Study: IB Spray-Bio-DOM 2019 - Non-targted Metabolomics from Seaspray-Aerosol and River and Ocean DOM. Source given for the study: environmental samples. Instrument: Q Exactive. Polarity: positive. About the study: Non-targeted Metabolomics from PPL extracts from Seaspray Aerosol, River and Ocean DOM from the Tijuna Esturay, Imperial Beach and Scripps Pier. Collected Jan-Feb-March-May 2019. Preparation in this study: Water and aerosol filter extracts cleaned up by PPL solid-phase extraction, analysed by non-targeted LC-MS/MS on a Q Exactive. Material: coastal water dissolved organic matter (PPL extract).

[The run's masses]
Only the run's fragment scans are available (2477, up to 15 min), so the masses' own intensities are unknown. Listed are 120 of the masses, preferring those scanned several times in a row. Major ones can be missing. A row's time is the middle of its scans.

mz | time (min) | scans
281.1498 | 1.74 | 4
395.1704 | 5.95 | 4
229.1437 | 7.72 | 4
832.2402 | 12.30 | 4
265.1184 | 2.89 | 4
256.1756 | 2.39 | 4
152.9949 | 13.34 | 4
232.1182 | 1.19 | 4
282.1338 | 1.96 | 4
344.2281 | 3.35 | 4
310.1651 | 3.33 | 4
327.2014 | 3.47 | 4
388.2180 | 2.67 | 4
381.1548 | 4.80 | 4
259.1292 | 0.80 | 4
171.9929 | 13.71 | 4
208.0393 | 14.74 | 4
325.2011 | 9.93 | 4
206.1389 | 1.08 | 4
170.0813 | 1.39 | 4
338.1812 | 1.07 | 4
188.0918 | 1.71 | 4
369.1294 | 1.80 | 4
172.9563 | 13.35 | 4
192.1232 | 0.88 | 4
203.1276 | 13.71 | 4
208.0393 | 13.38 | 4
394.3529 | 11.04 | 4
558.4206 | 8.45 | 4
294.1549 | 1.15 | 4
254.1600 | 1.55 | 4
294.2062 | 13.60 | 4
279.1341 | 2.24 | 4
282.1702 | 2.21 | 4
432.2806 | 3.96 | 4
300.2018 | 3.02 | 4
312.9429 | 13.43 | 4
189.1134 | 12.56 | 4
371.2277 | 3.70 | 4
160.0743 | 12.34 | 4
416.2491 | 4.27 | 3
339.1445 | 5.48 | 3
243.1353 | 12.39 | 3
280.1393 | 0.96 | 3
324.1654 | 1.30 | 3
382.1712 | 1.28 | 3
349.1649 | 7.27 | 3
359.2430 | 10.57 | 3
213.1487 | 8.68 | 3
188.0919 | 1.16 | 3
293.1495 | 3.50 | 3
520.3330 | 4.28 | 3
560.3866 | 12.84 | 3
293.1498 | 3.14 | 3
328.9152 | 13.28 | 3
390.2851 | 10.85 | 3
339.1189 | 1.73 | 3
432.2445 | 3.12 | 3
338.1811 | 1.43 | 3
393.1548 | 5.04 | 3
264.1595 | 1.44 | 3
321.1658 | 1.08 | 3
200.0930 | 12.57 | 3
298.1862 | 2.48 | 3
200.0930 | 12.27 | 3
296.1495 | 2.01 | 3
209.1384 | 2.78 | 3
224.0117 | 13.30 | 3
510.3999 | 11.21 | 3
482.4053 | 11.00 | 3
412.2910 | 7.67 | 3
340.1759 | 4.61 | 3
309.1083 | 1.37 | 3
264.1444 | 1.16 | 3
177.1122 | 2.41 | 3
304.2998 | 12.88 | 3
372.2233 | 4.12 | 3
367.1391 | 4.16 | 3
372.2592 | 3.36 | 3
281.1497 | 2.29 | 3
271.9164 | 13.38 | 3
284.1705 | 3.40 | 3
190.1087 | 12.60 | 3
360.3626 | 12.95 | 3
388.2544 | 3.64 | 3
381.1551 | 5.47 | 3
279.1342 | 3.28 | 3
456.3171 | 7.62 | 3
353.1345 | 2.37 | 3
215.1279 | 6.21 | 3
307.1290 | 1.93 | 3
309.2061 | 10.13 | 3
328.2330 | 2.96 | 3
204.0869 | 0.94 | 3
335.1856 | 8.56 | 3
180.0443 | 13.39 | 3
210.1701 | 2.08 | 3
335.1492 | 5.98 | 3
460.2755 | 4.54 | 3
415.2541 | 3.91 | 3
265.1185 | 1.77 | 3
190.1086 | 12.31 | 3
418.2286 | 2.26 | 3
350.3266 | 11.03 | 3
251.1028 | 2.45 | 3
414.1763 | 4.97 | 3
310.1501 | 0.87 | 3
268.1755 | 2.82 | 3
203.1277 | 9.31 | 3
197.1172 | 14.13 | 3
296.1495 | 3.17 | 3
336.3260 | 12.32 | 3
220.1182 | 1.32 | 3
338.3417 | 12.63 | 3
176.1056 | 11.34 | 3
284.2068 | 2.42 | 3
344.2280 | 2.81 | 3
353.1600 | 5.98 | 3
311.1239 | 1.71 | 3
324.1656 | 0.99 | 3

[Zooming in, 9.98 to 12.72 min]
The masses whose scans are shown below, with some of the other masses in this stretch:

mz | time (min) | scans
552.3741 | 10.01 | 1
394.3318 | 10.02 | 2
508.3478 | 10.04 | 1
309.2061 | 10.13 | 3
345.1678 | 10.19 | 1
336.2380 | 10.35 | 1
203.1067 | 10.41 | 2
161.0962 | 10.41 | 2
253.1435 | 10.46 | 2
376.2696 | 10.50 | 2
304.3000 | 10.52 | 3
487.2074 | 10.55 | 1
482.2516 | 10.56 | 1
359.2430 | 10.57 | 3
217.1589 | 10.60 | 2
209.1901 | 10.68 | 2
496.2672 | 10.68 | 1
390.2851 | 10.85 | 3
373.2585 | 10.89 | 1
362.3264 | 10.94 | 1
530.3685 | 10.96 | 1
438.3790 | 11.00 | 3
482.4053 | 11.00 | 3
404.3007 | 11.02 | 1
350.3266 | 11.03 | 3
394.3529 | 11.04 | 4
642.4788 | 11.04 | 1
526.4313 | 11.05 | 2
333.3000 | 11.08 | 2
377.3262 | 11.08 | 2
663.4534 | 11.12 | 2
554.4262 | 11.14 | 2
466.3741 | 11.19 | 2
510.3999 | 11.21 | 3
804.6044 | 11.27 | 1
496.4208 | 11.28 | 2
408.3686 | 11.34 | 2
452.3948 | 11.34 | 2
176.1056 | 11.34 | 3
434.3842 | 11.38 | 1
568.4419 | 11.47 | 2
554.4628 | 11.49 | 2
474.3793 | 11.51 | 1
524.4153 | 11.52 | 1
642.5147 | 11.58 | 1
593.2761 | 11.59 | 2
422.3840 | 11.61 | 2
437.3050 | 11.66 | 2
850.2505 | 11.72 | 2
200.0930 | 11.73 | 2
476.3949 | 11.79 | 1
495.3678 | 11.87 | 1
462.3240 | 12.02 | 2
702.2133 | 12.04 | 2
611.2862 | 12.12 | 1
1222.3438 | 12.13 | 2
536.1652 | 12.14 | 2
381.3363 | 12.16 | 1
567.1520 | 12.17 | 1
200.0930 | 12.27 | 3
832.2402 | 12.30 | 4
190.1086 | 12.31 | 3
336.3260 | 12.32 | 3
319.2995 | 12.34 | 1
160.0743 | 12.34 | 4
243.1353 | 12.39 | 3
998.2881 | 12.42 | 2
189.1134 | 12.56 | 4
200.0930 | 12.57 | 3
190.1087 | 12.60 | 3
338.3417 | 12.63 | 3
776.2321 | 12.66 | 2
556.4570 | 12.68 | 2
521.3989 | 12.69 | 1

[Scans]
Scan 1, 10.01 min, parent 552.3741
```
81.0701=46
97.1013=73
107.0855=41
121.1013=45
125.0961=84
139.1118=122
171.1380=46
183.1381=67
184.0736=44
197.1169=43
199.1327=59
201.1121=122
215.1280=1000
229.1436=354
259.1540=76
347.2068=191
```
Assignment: Likely formula C27H50O10 ([M+NH4]+, ion C27H54NO10+).
Assigned peaks: m/z 347.2068 C17H31O7+ | m/z 259.1540 C13H23O5+ | m/z 229.1436 C12H21O4+ | m/z 215.1280 C11H19O4+ | m/z 201.1121 C10H17O4+ | m/z 199.1327 C11H19O3+ | m/z 197.1169 C11H17O3+ | m/z 183.1381 C11H19O2+ | m/z 171.1380 C10H19O2+ | m/z 139.1118 C9H15O+ | m/z 125.0961 C8H13O+ | m/z 121.1013 C9H13+ | m/z 107.0855 C8H11+ | m/z 97.1013 C7H13+ | m/z 81.0701 C6H9+

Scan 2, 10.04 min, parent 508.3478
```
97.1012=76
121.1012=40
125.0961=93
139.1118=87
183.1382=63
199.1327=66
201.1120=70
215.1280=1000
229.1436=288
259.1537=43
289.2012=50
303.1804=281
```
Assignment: Likely formula C25H46O9 ([M+NH4]+, ion C25H50NO9+).
Assigned peaks: m/z 303.1804 C15H27O6+ | m/z 289.2012 C15H29O5+ | m/z 259.1537 C13H23O5+ | m/z 229.1436 C12H21O4+ | m/z 215.1280 C11H19O4+ | m/z 201.1120 C10H17O4+ | m/z 199.1327 C11H19O3+ | m/z 183.1382 C11H19O2+ | m/z 139.1118 C9H15O+ | m/z 125.0961 C8H13O+ | m/z 121.1012 C9H13+ | m/z 97.1012 C7H13+

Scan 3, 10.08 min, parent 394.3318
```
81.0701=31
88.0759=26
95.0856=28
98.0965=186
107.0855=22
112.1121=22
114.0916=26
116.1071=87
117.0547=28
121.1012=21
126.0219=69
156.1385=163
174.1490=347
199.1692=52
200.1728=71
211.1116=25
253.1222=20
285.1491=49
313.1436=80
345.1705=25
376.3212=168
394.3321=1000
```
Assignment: Likely formula C24H43NO3 ([M+H]+, ion C24H44NO3+).
Assigned peaks: m/z 394.3321 C24H44NO3+ precursor | m/z 376.3212 C24H42NO2+ (H2O lost) | m/z 199.1692 C12H23O2+ | m/z 174.1490 C9H20NO2+ | m/z 156.1385 C9H18NO+ | m/z 121.1012 C9H13+ | m/z 117.0547 C5H9O3+ | m/z 116.1071 C6H14NO+ | m/z 114.0916 C6H12NO+ | m/z 112.1121 C7H14N+ | m/z 107.0855 C8H11+ | m/z 98.0965 C6H12N+ | m/z 95.0856 C7H11+ | m/z 88.0759 C4H10NO+ | m/z 81.0701 C6H9+

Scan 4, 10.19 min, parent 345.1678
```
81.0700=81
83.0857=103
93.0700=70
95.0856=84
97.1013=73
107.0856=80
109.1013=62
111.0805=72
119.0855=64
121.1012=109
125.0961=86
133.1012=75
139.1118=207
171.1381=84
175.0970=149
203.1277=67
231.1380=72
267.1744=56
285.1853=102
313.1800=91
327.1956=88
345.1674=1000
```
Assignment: Best ion formula, uncertain: C18H26NaO5+.
Assigned peaks: m/z 345.1674 C18H26NaO5+ precursor | m/z 231.1380 C15H19O2+ | m/z 203.1277 C10H19O4+ | m/z 175.0970 C8H15O4+ | m/z 171.1381 C10H19O2+ | m/z 139.1118 C9H15O+ | m/z 133.1012 C10H13+ | m/z 125.0961 C8H13O+ | m/z 121.1012 C9H13+ | m/z 119.0855 C9H11+ | m/z 111.0805 C7H11O+ | m/z 109.1013 C8H13+ | m/z 107.0856 C8H11+ | m/z 97.1013 C7H13+ | m/z 95.0856 C7H11+ | m/z 93.0700 C7H9+ | m/z 83.0857 C6H11+ | m/z 81.0700 C6H9+

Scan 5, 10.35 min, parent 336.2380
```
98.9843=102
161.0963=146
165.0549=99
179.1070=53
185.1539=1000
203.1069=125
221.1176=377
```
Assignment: Tentative formulas, best first: C16H34NO6+, score 0.18.

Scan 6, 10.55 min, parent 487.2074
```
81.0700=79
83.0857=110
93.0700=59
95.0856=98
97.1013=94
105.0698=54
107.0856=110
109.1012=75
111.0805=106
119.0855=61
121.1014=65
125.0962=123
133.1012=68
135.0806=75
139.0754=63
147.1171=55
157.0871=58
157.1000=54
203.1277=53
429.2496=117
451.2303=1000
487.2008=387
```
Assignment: Mass differences fit HCl to 451.2303. Small ions: 147.1171 C11H15+, 135.0806 C9H11O+, 133.1012 C10H13+, 125.0962 C8H13O+, 121.1014 C9H13+, 119.0855 C9H11+, 111.0805 C7H11O+, 109.1012 C8H13+, 107.0856 C8H11+, 105.0698 C8H9+, 97.1013 C7H13+, 95.0856 C7H11+, 93.0700 C7H9+, 83.0857 C6H11+, 81.0700 C6H9+.

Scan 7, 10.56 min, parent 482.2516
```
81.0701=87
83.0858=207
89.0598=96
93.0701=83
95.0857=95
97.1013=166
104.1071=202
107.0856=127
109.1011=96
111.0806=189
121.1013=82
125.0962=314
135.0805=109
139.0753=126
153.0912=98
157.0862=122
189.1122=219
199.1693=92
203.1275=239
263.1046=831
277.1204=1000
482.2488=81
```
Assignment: Best ion formula, uncertain: C22H41ClNO8+.
Assigned peaks: m/z 482.2488 C22H41ClNO8+ precursor | m/z 277.1204 C13H22ClO4+ | m/z 263.1046 C12H20ClO4+ | m/z 203.1275 C10H19O4+ | m/z 199.1693 C12H23O2+ | m/z 189.1122 C9H17O4+ | m/z 157.0862 C8H13O3+ | m/z 153.0912 C9H13O2+ | m/z 139.0753 C8H11O2+ | m/z 135.0805 C9H11O+ | m/z 125.0962 C8H13O+ | m/z 121.1013 C9H13+ | m/z 111.0806 C7H11O+ | m/z 109.1011 C8H13+ | m/z 107.0856 C8H11+ | m/z 97.1013 C7H13+ | m/z 95.0857 C7H11+ | m/z 93.0701 C7H9+ | m/z 89.0598 C4H9O2+ | m/z 83.0858 C6H11+ | m/z 81.0701 C6H9+

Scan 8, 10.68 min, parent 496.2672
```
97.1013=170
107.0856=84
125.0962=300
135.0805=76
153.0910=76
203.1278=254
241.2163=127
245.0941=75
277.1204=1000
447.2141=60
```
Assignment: Likely formula C23H39ClO8 ([M+NH4]+, ion C23H43ClNO8+).
Assigned peaks: m/z 447.2141 C22H36ClO7+ | m/z 277.1204 C13H22ClO4+ | m/z 245.0941 C12H18ClO3+ | m/z 241.2163 C15H29O2+ | m/z 203.1278 C10H19O4+ | m/z 153.0910 C9H13O2+ | m/z 135.0805 C9H11O+ | m/z 125.0962 C8H13O+ | m/z 107.0856 C8H11+ | m/z 97.1013 C7H13+

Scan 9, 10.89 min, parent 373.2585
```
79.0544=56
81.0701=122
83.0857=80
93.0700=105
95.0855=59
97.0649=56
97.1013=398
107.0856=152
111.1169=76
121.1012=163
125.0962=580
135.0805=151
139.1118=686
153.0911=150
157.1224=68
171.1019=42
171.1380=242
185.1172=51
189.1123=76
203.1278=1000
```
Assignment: Likely formula C20H36O6 ([M+H]+, ion C20H37O6+). Class: Fatty Acyls.
Assigned peaks: m/z 203.1278 C10H19O4+ | m/z 189.1123 C9H17O4+ | m/z 185.1172 C10H17O3+ | m/z 171.1380 C10H19O2+ | m/z 171.1019 C9H15O3+ | m/z 157.1224 C9H17O2+ | m/z 153.0911 C9H13O2+ | m/z 139.1118 C9H15O+ | m/z 135.0805 C9H11O+ | m/z 125.0962 C8H13O+ | m/z 121.1012 C9H13+ | m/z 111.1169 C8H15+ | m/z 107.0856 C8H11+ | m/z 97.1013 C7H13+ | m/z 97.0649 C6H9O+ | m/z 95.0855 C7H11+ | m/z 93.0700 C7H9+ | m/z 83.0857 C6H11+ | m/z 81.0701 C6H9+ | m/z 79.0544 C6H7+

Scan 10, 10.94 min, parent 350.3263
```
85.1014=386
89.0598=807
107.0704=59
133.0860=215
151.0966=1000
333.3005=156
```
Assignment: [M+NH4]+ of C19H40O4; a weak lead is 2-[2-(2-tridecoxyethoxy)ethoxy]ethanol, CCCCCCCCCCCCCOCCOCCOCCO or something close to it. Class: Organooxygen compounds.
Assigned peaks: m/z 333.3005 C19H41O4+ (NH3 lost) | m/z 151.0966 C6H15O4+ | m/z 107.0704 C4H11O3+ | m/z 85.1014 C6H13+

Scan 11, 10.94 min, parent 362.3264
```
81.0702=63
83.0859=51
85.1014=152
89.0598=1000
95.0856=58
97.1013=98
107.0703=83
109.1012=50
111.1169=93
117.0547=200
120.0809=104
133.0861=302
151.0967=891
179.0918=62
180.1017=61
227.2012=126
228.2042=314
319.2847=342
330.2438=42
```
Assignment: Likely formula C20H43NO4 ([M+H]+, ion C20H44NO4+).
Possible structures for C20H43NO4 [M+H]+ (probability): 2-[2-[2-(2-dodecoxyethoxy)ethoxy]ethoxy]ethanamine, CCCCCCCCCCCCOCCOCCOCCOCCN (0.51) | none of these (0.49)
Assigned peaks: m/z 319.2847 C18H39O4+ (C2H5N lost) | m/z 151.0967 C6H15O4+ | m/z 120.0809 C8H10N+ | m/z 117.0547 C5H9O3+ | m/z 111.1169 C8H15+ | m/z 109.1012 C8H13+ | m/z 107.0703 C4H11O3+ | m/z 97.1013 C7H13+ | m/z 95.0856 C7H11+ | m/z 85.1014 C6H13+ | m/z 83.0859 C6H11+ | m/z 81.0702 C6H9+

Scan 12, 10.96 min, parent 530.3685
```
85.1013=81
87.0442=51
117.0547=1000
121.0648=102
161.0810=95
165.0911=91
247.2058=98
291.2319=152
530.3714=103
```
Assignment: [M+NH4]+ of C28H48O8; a weak lead is CCCCCCCCCc1ccc(OCCOCCOCCOCCOCCOCC(=O)OC)cc1 or something close to it.
Possible structures for C28H48O8 [M+NH4]+ (probability): CCCCCCCCCc1ccc(OCCOCCOCCOCCOCCOCC(=O)OC)cc1 (0.27) | CCCCCCC(C)(C)c1ccc(OCCOCCOCCOCCOCCOCC(=O)OC)cc1 (in silico) (0.09) | none of these (0.64)
Assigned peaks: m/z 530.3714 C28H52NO8+ precursor | m/z 291.2319 C19H31O2+ | m/z 247.2058 C17H27O+ | m/z 165.0911 C10H13O2+ | m/z 161.0810 C7H13O4+ | m/z 121.0648 C8H9O+ | m/z 117.0547 C5H9O3+ | m/z 87.0442 C4H7O2+ | m/z 85.1013 C6H13+

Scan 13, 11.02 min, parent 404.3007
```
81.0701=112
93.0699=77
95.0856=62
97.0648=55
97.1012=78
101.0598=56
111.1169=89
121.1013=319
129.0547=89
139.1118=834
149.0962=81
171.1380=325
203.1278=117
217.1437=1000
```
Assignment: Likely formula C21H38O6 ([M+NH4]+, ion C21H42NO6+).
Assigned peaks: m/z 217.1437 C11H21O4+ | m/z 203.1278 C10H19O4+ | m/z 171.1380 C10H19O2+ | m/z 149.0962 C10H13O+ | m/z 139.1118 C9H15O+ | m/z 129.0547 C6H9O3+ | m/z 121.1013 C9H13+ | m/z 111.1169 C8H15+ | m/z 101.0598 C5H9O2+ | m/z 97.1012 C7H13+ | m/z 97.0648 C6H9O+ | m/z 95.0856 C7H11+ | m/z 93.0699 C7H9+ | m/z 81.0701 C6H9+

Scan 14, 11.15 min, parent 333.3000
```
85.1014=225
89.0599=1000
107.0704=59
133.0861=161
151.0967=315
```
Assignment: This mass peaks at the same time as that of scan 10, and together they fit one molecule, C19H40O4, as [M+NH4]+ there and [M+H]+ here. [M+H]+ of C19H40O4; a weak lead is 2-[2-(2-tridecoxyethoxy)ethoxy]ethanol, CCCCCCCCCCCCCOCCOCCOCCO or something close to it.
Assigned peaks: m/z 151.0967 C6H15O4+ | m/z 107.0704 C4H11O3+ | m/z 85.1014 C6H13+

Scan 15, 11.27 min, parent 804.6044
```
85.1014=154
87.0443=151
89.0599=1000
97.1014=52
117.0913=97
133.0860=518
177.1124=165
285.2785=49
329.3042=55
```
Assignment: Likely formula C40H82O14 ([M+NH4]+, ion C40H86NO14+).
Possible structures for C40H82O14 [M+NH4]+ (probability): CCCCCCCCCCCCCCOCCOCCOCCOCCOCCOCCOCCOCCOCCOCCOCCOCCOCCO (0.49) | none of these (0.51)
Assigned peaks: m/z 329.3042 C20H41O3+ | m/z 285.2785 C18H37O2+ | m/z 177.1124 C8H17O4+ | m/z 133.0860 C6H13O3+ | m/z 117.0913 C6H13O2+ | m/z 97.1014 C7H13+ | m/z 89.0599 C4H9O2+ | m/z 87.0443 C4H7O2+ | m/z 85.1014 C6H13+

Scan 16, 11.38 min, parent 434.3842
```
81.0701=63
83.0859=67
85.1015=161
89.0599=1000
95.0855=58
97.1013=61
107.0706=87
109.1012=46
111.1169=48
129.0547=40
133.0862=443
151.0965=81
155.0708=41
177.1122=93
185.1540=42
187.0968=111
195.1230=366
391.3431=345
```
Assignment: Composition C24H52NO5+; not identified further.
Assigned peaks: m/z 391.3431 C22H47O5+ (C2H5N lost) | m/z 195.1230 C8H19O5+ | m/z 187.0968 C9H15O4+ | m/z 185.1540 C11H21O2+ | m/z 155.0708 C8H11O3+ | m/z 151.0965 C6H15O4+ | m/z 129.0547 C6H9O3+ | m/z 111.1169 C8H15+ | m/z 109.1012 C8H13+ | m/z 107.0706 C4H11O3+ | m/z 97.1013 C7H13+ | m/z 95.0855 C7H11+ | m/z 85.1015 C6H13+ | m/z 83.0859 C6H11+ | m/z 81.0701 C6H9+

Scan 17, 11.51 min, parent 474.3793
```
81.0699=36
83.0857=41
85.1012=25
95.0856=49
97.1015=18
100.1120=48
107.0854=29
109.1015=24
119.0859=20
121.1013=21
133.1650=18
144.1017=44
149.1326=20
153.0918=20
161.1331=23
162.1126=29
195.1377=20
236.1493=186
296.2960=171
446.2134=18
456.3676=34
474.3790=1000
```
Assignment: lyso-DGTS or lyso-DGTA betaine lipid; LDGTS 16:0; C26H51NO6; [M+H]+. The spectrum gives chain length, not branching or attachment site.
Assigned peaks: m/z 474.3790 C26H52NO6+ precursor | m/z 456.3676 C26H50NO5+ (H2O lost) | m/z 296.2960 C19H38NO+ | m/z 236.1493 C10H22NO5+ | m/z 195.1377 C12H19O2+ | m/z 162.1126 C7H16NO3+ | m/z 161.1331 C12H17+ | m/z 153.0918 C9H13O2+ | m/z 149.1326 C11H17+ | m/z 144.1017 C7H14NO2+ | m/z 121.1013 C9H13+ | m/z 119.0859 C9H11+ | m/z 109.1015 C8H13+ | m/z 107.0854 C8H11+ | m/z 100.1120 C6H14N+ | m/z 97.1015 C7H13+ | m/z 95.0856 C7H11+ | m/z 85.1012 C6H13+ | m/z 83.0857 C6H11+ | m/z 81.0699 C6H9+

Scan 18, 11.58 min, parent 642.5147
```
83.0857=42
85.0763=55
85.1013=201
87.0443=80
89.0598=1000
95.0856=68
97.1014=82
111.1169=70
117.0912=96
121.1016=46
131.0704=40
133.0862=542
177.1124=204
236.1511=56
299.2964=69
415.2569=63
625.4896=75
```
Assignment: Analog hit: Polidocanol | CCCCCCCCCCCCOCCOCCOCCOCCOCCOCCOCCOCCOCCO | [M+NH4]+ | delta +42.0470 | +C3H6. Likely C33H68O10, observed as [M+NH4]+. Probably C3H6 more (longer chain); the site is not known. The link is tentative.
Assigned peaks: m/z 625.4896 C33H69O10+ (NH3 lost) | m/z 177.1124 C8H17O4+ | m/z 133.0862 C6H13O3+ | m/z 131.0704 C6H11O3+ | m/z 117.0912 C6H13O2+ | m/z 111.1169 C8H15+ | m/z 97.1014 C7H13+ | m/z 89.0598 C4H9O2+ | m/z 87.0443 C4H7O2+ | m/z 85.1013 C6H13+ | m/z 83.0857 C6H11+

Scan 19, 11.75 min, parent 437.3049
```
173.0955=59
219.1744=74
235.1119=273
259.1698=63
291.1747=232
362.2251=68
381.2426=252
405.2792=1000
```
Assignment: Composition C29H41O3+; not identified further.
Assigned peaks: m/z 405.2792 C28H37O2+ (CH4O lost) | m/z 381.2426 C25H33O3+ (C4H8 lost) | m/z 291.1747 C21H23O+ | m/z 259.1698 C17H23O2+ | m/z 235.1119 C17H15O+ | m/z 219.1744 C15H23O+ | m/z 173.0955 C12H13O+

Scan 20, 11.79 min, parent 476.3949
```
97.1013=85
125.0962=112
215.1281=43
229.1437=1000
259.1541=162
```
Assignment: Composition C26H54NO6+; not identified further. Class: Fatty Acyls.
Assigned peaks: m/z 259.1541 C13H23O5+ | m/z 229.1437 C12H21O4+ | m/z 215.1281 C11H19O4+ | m/z 125.0962 C8H13O+ | m/z 97.1013 C7H13+

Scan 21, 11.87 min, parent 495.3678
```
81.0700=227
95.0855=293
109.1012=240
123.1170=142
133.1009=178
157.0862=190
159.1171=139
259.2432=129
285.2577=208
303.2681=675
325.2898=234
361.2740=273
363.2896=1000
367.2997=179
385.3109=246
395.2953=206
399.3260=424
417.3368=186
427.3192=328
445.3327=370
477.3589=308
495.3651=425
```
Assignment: Composition C29H51O6+; not identified further.
Assigned peaks: m/z 495.3651 C29H51O6+ precursor | m/z 477.3589 C29H49O5+ (H2O lost) | m/z 445.3327 C28H45O4+ | m/z 417.3368 C27H45O3+ (C2H6O3 lost) | m/z 399.3260 C27H43O2+ | m/z 395.2953 C27H39O2+ | m/z 385.3109 C26H41O2+ | m/z 367.2997 C26H39O+ | m/z 363.2896 C23H39O3+ | m/z 361.2740 C23H37O3+ | m/z 303.2681 C21H35O+ | m/z 285.2577 C21H33+ | m/z 259.2432 C19H31+ | m/z 159.1171 C12H15+ | m/z 157.0862 C8H13O3+ | m/z 133.1009 C10H13+ | m/z 123.1170 C9H15+ | m/z 109.1012 C8H13+ | m/z 95.0855 C7H11+ | m/z 81.0700 C6H9+

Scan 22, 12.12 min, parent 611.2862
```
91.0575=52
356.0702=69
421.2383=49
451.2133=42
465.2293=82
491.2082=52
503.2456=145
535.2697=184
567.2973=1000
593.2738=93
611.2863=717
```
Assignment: Likely formula C35H38N4O6 ([M+H]+, ion C35H39N4O6+).
Possible structures for C35H38N4O6 [M+H]+ (probability): CCC1c2cc3[nH]c4c(c3C)C(=O)C(C(=O)O)c4c3nc(cc4[nH]c(cc(n2)C1C)c(C(C)=O)c4C)C(C)C3CCC(=O)OC (0.19) | CCC1c2cc3[nH]c4c(c3C)C(=O)C(C(=O)OC)c4c3nc(cc4[nH]c(cc(n2)C1C)c(C(C)=O)c4C)C(C)C3CCC(=O)O (0.04) | none of these (0.77)
Assigned peaks: m/z 611.2863 C35H39N4O6+ precursor | m/z 567.2973 C34H39N4O4+ (CO2 lost) | m/z 535.2697 C33H35N4O3+ (C2H4O3 lost) | m/z 503.2456 C32H31N4O2+ | m/z 491.2082 C30H27N4O3+ | m/z 465.2293 C29H29N4O2+

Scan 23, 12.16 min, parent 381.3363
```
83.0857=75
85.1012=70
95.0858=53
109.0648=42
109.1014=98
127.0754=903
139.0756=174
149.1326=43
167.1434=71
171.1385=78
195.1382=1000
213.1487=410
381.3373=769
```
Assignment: Composition C24H45O3+; not identified further.
Assigned peaks: m/z 381.3373 C24H45O3+ precursor | m/z 213.1487 C12H21O3+ | m/z 195.1382 C12H19O2+ | m/z 171.1385 C10H19O2+ | m/z 167.1434 C11H19O+ | m/z 149.1326 C11H17+ | m/z 139.0756 C8H11O2+ | m/z 127.0754 C7H11O2+ | m/z 109.1014 C8H13+ | m/z 109.0648 C7H9O+ | m/z 95.0858 C7H11+ | m/z 85.1012 C6H13+ | m/z 83.0857 C6H11+

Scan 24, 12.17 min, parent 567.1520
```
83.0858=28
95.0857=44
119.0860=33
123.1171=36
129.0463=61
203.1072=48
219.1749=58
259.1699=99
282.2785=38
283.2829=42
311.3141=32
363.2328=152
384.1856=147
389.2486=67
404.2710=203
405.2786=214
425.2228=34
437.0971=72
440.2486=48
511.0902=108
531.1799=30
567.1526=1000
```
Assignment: Mass differences fit C4H8 to 511.0902. Small ions: 123.1171 C9H15+, 119.0860 C9H11+, 95.0857 C7H11+, 83.0858 C6H11+.

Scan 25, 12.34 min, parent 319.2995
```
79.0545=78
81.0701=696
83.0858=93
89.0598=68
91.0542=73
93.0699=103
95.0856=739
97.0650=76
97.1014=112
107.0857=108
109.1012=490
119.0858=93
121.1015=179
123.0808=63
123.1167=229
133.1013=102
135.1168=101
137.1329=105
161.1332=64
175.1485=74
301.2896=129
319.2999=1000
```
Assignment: Composition C22H39O+; not identified further.
Assigned peaks: m/z 319.2999 C22H39O+ precursor | m/z 301.2896 C22H37+ (H2O lost) | m/z 175.1485 C13H19+ | m/z 161.1332 C12H17+ | m/z 137.1329 C10H17+ | m/z 135.1168 C10H15+ | m/z 133.1013 C10H13+ | m/z 123.1167 C9H15+ | m/z 123.0808 C8H11O+ | m/z 121.1015 C9H13+ | m/z 119.0858 C9H11+ | m/z 109.1012 C8H13+ | m/z 107.0857 C8H11+ | m/z 97.1014 C7H13+ | m/z 97.0650 C6H9O+ | m/z 95.0856 C7H11+ | m/z 93.0699 C7H9+ | m/z 91.0542 C7H7+ | m/z 83.0858 C6H11+ | m/z 81.0701 C6H9+ | m/z 79.0545 C6H7+

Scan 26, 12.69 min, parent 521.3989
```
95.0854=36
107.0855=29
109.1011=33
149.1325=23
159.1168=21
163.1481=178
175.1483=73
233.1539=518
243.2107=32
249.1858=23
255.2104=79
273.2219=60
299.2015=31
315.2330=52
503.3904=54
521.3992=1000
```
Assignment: Best ion formula, uncertain: C35H53O3+.
Assigned peaks: m/z 521.3992 C35H53O3+ precursor | m/z 503.3904 C35H51O2+ (H2O lost) | m/z 315.2330 C21H31O2+ | m/z 299.2015 C20H27O2+ | m/z 273.2219 C19H29O+ | m/z 255.2104 C19H27+ | m/z 249.1858 C16H25O2+ | m/z 243.2107 C18H27+ | m/z 233.1539 C15H21O2+ | m/z 175.1483 C13H19+ | m/z 163.1481 C12H19+ | m/z 159.1168 C12H15+ | m/z 149.1325 C11H17+ | m/z 109.1011 C8H13+ | m/z 107.0855 C8H11+ | m/z 95.0854 C7H11+

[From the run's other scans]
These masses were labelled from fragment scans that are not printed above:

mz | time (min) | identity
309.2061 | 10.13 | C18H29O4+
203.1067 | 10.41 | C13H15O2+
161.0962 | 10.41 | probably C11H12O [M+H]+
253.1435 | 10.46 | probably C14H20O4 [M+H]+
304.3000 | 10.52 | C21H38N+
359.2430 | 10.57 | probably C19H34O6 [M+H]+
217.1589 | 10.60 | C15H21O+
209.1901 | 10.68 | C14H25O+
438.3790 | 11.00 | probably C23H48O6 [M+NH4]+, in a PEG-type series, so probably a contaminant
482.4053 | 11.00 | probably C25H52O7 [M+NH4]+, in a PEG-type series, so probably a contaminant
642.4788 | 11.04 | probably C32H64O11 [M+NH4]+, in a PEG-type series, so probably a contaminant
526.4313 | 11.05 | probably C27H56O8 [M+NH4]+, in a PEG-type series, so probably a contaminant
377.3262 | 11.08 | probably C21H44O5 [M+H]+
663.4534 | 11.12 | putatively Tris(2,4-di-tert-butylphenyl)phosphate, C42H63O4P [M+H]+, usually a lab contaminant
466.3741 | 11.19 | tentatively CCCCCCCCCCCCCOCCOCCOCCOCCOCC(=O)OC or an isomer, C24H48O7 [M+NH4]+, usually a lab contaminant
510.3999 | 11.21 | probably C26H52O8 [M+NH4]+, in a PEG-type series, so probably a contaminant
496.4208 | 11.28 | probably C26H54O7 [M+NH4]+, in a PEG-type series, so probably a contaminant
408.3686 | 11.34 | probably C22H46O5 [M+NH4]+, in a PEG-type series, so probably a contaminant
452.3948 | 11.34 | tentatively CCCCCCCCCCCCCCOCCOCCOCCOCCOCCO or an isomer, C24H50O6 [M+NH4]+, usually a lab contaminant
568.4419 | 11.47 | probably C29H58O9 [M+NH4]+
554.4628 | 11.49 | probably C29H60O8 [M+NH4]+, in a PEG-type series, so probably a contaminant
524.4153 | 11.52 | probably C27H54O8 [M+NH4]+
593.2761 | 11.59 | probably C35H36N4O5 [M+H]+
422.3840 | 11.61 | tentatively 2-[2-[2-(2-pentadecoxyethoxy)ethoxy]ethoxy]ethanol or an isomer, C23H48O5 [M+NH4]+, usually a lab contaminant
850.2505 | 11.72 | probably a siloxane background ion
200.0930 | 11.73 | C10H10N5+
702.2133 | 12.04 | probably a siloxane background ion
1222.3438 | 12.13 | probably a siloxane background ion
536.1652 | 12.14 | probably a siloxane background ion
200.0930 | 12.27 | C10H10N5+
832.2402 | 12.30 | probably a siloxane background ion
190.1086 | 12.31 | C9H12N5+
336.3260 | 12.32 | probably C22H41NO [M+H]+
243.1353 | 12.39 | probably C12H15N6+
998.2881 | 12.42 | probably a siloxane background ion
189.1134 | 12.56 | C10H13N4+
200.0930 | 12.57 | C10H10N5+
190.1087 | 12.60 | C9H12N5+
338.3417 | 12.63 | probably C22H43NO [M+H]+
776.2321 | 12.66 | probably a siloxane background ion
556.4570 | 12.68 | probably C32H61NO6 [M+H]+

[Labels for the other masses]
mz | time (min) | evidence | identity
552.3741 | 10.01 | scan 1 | probably C27H50O10 [M+NH4]+
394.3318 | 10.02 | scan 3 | probably C24H43NO3 [M+H]+
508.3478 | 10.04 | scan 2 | probably C25H46O9 [M+NH4]+
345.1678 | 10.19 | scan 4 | tentatively C18H26NaO5+
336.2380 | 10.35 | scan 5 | no label
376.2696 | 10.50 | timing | probably [M+NH4]+ of the molecule that gives 359.2430 (C19H34O6)
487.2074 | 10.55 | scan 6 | no label
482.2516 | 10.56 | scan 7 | tentatively C22H41ClNO8+
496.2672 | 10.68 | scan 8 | probably C23H39ClO8 [M+NH4]+
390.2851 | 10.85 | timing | probably [M+NH4]+ of the molecule that gives 373.2585 (C20H36O6)
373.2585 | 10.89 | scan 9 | probably C20H36O6 [M+H]+
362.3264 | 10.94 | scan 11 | probably C20H43NO4 [M+H]+
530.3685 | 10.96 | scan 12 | tentatively CCCCCCCCCc1ccc(OCCOCCOCCOCCOCCOCC(=O)OC)cc1 or an isomer, C28H48O8 [M+NH4]+, usually a lab contaminant
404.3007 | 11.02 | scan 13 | probably C21H38O6 [M+NH4]+
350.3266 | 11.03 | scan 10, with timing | probably [M+NH4]+ of the molecule that gives 333.3000 (tentatively 2-[2-(2-tridecoxyethoxy)ethoxy]ethanol or an isomer), usually a lab contaminant
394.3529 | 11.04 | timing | probably [M+NH4]+ of the molecule that gives 377.3262 (C21H44O5)
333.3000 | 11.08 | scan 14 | tentatively 2-[2-(2-tridecoxyethoxy)ethoxy]ethanol or an isomer, C19H40O4 [M+H]+, usually a lab contaminant
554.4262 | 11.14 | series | likely an ethoxylated polymer, in a series 44.026 Da apart in neutral mass
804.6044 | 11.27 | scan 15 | probably C40H82O14 [M+NH4]+, in a PEG-type series, so probably a contaminant
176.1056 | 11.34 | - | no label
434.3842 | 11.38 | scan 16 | C24H52NO5+
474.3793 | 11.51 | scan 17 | LDGTS 16:0, C26H51NO6 [M+H]+
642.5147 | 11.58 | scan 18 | probably C33H68O10 [M+NH4]+, in a PEG-type series, so probably a contaminant
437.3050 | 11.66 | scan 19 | C29H41O3+
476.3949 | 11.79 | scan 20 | C26H54NO6+
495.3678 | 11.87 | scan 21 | C29H51O6+
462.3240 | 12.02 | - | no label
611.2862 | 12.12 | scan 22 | probably C35H38N4O6 [M+H]+
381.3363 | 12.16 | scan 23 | C24H45O3+
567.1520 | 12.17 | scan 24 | no label
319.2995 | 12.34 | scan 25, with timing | probably [M+H-NH3]+ of the molecule that gives 336.3260 (C22H41NO)
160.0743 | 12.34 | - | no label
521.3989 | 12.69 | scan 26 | tentatively C35H53O3+

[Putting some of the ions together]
- At 10.57 min, 2 masses probably come from one molecule, C19H34O6: 359.2430 [M+H]+ and 376.2696 [M+NH4]+.
- At 10.89 min, 2 masses probably come from one molecule, C20H36O6: 373.2585 [M+H]+ and 390.2851 [M+NH4]+.
- At 11.08 min, 2 masses probably come from one molecule, tentatively 2-[2-(2-tridecoxyethoxy)ethoxy]ethanol or an isomer (C19H40O4), usually a lab contaminant: 333.3000 [M+H]+ and 350.3266 [M+NH4]+.
- At 11.08 min, 2 masses probably come from one molecule, C21H44O5: 377.3262 [M+H]+ and 394.3529 [M+NH4]+.
- At 12.32 min, 2 masses probably come from one molecule, C22H41NO: 336.3260 [M+H]+ and 319.2995 [M+H-NH3]+.